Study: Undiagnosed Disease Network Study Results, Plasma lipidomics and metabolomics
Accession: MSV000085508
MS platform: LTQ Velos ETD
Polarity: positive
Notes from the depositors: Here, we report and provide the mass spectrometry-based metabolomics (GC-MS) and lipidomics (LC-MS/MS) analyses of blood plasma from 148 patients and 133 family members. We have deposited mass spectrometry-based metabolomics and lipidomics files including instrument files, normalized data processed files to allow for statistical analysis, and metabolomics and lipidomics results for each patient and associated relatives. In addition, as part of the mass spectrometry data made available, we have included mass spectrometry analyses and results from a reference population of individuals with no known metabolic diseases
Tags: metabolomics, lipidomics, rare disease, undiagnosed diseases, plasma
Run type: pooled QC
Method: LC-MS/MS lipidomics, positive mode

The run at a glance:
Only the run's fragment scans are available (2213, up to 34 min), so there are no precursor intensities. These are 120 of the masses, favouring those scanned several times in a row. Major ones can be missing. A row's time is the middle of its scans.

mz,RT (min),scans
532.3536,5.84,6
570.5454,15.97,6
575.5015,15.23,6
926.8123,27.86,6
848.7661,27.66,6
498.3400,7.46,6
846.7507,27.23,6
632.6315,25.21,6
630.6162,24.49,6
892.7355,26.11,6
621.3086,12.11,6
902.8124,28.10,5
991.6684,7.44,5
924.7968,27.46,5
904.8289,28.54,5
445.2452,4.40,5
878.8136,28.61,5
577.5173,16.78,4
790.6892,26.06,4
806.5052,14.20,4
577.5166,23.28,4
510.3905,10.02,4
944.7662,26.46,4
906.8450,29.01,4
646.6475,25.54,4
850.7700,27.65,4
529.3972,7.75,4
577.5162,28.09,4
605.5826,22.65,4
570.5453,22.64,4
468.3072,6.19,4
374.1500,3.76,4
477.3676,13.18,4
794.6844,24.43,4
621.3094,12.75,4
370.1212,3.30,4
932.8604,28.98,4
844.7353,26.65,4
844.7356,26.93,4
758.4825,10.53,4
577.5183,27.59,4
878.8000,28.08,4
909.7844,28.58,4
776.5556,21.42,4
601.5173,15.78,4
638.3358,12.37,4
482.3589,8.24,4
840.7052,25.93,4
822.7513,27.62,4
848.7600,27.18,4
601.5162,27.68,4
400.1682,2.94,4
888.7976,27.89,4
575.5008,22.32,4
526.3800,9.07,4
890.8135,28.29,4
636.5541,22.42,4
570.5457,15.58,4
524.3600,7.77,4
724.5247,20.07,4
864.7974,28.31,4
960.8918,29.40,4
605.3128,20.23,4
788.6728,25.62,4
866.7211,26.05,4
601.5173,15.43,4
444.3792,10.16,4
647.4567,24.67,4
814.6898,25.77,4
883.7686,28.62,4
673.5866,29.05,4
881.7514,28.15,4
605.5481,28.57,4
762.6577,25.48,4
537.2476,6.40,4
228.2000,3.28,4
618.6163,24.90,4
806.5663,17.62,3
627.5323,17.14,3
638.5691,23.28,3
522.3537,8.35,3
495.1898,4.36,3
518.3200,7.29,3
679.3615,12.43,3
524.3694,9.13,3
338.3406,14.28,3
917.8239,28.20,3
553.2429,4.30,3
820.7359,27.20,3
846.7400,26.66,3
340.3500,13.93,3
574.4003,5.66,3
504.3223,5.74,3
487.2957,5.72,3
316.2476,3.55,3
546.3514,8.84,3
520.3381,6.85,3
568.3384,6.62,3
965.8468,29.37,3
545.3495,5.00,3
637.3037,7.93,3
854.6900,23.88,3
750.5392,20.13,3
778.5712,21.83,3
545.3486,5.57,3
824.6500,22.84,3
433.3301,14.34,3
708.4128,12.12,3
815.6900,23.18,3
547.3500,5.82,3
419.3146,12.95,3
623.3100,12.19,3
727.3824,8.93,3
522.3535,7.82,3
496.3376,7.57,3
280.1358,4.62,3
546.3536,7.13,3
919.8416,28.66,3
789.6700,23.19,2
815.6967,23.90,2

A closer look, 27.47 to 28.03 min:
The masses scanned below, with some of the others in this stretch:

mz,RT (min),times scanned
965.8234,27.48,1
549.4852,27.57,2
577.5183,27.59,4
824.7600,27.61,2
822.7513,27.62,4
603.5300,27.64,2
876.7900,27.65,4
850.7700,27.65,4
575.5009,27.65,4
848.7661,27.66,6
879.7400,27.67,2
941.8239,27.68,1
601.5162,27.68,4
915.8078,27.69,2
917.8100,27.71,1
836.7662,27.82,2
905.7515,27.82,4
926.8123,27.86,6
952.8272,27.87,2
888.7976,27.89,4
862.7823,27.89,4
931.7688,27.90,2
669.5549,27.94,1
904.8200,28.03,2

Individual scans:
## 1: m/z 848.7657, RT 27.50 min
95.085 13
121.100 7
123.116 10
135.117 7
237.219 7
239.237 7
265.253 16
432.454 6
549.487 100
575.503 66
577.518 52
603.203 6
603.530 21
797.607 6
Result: Level 3: TG 50:2 | C53H98O6 | [M+NH4]+.

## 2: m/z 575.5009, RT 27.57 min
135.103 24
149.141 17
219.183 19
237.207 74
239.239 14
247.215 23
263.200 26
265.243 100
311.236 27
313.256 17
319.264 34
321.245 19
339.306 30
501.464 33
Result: Best ion formula, uncertain: C37H67O4+. A better scan would help confirm this.

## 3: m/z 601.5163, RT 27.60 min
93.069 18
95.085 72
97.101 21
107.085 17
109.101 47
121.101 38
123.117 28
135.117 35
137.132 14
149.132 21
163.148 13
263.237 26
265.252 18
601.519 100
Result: Best ion formula, uncertain: C39H69O4+.

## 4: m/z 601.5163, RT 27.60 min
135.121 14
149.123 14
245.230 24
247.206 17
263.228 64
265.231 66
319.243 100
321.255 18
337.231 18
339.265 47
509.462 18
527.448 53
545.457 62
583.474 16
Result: Best ion formula, uncertain: C39H69O4+.

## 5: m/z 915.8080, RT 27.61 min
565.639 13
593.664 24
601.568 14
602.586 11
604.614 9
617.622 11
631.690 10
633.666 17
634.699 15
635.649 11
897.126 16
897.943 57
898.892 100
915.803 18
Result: Best ion formula, uncertain: C57H107N2O6+. This ion alone may not settle the call. Much of the strong signal is not assigned to this ion.

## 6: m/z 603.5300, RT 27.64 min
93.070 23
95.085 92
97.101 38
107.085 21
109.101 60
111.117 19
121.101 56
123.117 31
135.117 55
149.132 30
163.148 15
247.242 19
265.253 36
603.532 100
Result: Fragments: 135.117 C10H15+, 121.101 C9H13+, 109.101 C8H13+, 95.085 C7H11+. Ion formula C39H71O4+; adduct and structure open.

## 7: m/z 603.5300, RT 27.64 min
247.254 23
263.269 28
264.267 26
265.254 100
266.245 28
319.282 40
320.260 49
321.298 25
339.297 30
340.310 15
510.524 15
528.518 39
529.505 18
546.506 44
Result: Ion formula C39H71O4+; adduct and structure open. A better scan would help confirm this.

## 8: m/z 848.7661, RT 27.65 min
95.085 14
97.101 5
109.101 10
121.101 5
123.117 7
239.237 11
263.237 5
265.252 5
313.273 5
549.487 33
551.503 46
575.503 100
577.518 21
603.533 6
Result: Fragment formulas: 575.503 C37H67O4+, 551.503 C35H67O4+, 549.487 C35H65O4+. Lipid: TG 50:2 (C53H98O6, [M+NH4]+). Only the total of carbons and double bonds is known.

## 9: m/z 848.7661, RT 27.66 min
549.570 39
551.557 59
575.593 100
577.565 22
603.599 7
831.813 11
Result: Ion formula C53H102NO6+; adduct and structure open. A better scan would help confirm this.

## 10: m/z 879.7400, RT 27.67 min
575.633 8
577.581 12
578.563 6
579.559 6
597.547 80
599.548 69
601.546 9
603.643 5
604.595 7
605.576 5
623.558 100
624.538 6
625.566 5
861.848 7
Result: Ion formula C55H100NaO6+; adduct and structure open. A better scan would help confirm this.

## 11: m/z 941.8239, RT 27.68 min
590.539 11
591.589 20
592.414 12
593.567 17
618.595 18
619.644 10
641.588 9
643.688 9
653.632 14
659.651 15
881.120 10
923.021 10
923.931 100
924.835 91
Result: Ion formula C59H109N2O6+; adduct and structure open. This ion alone may not settle the call.

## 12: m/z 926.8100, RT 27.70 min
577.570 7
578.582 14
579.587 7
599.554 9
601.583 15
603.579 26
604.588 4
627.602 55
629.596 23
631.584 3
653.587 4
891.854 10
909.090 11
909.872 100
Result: Ion formula C59H108NO6+; adduct and structure open. A better scan would help confirm this.

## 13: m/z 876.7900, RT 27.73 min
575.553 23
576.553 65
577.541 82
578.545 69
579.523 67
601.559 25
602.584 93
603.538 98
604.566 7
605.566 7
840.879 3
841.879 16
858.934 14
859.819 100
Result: Best ion formula, uncertain: C55H104NO6+. The selected precursor is its M+2 isotope peak.

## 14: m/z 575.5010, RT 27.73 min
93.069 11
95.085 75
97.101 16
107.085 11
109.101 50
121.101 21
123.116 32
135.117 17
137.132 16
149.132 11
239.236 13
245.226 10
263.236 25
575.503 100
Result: Ion formula C37H67O4+; adduct and structure open. Class: Glycerolipids.

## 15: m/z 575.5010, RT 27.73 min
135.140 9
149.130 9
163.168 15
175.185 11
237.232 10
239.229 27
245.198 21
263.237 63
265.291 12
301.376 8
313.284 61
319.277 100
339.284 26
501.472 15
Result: Best ion formula, uncertain: C37H67O4+. Much of the strong signal is not assigned to this ion.

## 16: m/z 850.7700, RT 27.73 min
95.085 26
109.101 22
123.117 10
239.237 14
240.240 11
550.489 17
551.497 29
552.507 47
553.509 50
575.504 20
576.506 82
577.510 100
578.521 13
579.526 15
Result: Ion formula C53H102NO6+; adduct and structure open. The selected precursor is its M+2 isotope peak.

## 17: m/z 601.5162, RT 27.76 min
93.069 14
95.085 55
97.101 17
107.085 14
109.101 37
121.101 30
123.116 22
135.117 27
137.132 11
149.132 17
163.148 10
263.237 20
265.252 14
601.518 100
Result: Best ion formula, uncertain: C39H69O4+.

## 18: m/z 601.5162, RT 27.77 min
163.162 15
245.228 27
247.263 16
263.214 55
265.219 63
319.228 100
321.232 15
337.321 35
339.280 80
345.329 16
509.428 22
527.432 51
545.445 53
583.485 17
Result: Best ion formula, uncertain: C39H69O4+. A better scan would help confirm this.

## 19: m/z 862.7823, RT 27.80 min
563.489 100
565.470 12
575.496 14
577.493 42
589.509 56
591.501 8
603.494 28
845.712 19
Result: Ion formula C54H104NO6+; adduct and structure open.

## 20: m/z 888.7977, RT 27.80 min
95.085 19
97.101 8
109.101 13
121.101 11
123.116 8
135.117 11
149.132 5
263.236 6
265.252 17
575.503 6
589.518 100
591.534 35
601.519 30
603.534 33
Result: triacylglycerol; TG 53:3; C56H102O6; [M+NH4]+.

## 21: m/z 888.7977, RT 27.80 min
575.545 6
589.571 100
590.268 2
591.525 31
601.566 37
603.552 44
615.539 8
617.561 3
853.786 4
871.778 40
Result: Best ion formula, uncertain: C56H106NO6+.

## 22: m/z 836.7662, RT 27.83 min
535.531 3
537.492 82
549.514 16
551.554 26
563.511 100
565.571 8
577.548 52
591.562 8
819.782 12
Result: Best ion formula, uncertain: C52H102NO6+. A better scan would help confirm this.

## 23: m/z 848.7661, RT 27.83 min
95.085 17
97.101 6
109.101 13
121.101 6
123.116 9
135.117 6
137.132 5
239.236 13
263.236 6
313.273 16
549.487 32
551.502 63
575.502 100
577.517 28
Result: Assigned ions: 575.502 C37H67O4+, 551.502 C35H67O4+. [M+NH4]+ of TG 50:2, C53H98O6 (rule-based lipid annotation).

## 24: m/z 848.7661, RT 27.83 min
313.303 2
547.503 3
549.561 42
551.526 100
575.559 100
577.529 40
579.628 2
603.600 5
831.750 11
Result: Best ion formula, uncertain: C53H102NO6+.

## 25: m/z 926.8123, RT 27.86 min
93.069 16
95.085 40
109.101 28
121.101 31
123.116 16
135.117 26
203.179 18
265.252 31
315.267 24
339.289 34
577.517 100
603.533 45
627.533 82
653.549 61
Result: Assigned product ions: 653.549 C43H73O4+, 627.533 C41H71O4+, 577.517 C37H69O4+. Lipid: TG 56:5 (C59H104O6, [M+NH4]+).

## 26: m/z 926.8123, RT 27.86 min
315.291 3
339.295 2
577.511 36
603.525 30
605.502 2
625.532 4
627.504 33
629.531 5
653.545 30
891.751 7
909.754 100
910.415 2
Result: Best ion formula, uncertain: C59H108NO6+.

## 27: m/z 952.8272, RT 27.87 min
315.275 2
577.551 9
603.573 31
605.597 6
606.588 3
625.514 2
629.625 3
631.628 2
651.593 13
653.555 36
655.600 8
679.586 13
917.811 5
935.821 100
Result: Best ion formula, uncertain: C61H110NO6+. A better scan would help confirm this.

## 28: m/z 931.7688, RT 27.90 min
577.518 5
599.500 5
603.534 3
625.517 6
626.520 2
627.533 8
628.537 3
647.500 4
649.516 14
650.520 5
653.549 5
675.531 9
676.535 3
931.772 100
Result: Comes out with scan 25, and together they fit one molecule, C59H104O6, as [M+NH4]+ there and [M+Na]+ here. The ion is then C59H104NaO6+.

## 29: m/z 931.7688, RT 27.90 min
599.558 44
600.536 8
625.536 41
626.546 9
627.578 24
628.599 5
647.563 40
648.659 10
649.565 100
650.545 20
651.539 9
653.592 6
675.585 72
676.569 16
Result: Elutes with scan 25, and together they fit one molecule, C59H104O6, as [M+NH4]+ there and [M+Na]+ here. So this ion is probably C59H104NaO6+.

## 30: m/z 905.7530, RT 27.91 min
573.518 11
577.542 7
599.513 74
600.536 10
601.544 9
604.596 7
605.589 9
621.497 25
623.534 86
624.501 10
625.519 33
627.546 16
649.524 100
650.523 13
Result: Ion formula C57H102NaO6+; adduct and structure open. Class: Glycerolipids. A better scan would help confirm this.

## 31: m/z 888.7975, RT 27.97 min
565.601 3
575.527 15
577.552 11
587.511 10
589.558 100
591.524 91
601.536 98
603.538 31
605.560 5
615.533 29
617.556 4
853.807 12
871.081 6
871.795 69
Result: Ion formula C56H106NO6+; adduct and structure open.

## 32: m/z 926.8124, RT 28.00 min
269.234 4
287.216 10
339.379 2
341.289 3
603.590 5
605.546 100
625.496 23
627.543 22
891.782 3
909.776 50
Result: Ion formula C59H108NO6+; adduct and structure open.

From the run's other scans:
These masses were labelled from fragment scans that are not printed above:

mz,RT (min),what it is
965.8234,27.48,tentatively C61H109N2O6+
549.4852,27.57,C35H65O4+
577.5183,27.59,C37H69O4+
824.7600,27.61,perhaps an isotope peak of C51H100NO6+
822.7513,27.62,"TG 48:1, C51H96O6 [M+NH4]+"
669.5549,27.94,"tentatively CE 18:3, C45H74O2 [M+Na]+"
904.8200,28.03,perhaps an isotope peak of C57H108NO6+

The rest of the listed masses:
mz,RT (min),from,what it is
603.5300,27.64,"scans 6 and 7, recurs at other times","C39H71O4+ (perhaps background, or a peak's tail)"
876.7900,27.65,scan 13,perhaps an isotope peak of C55H104NO6+
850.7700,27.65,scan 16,perhaps an isotope peak of C53H102NO6+
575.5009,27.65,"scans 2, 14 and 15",tentatively C37H67O4+
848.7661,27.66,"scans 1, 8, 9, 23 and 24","TG 50:2, C53H98O6 [M+NH4]+"
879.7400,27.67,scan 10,probably C55H100NaO6+
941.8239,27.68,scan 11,probably C59H109N2O6+
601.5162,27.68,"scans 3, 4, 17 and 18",tentatively C39H69O4+
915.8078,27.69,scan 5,tentatively C57H107N2O6+ (the spectrum may be mixed)
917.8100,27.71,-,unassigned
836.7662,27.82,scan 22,tentatively C52H102NO6+
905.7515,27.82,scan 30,probably C57H102NaO6+
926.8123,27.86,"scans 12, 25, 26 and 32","TG 56:5, C59H104O6 [M+NH4]+"
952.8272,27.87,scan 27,tentatively C61H110NO6+
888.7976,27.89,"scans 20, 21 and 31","TG 53:3, C56H102O6 [M+NH4]+"
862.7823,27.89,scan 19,probably C54H104NO6+
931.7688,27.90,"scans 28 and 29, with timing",probably [M+Na]+ of the molecule that gives 926.8123 (TG 56:5)

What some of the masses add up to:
- At 27.86 min, 2 masses probably come from one molecule, TG 56:5 (C59H104O6): 926.8123 [M+NH4]+ and 931.7688 [M+Na]+.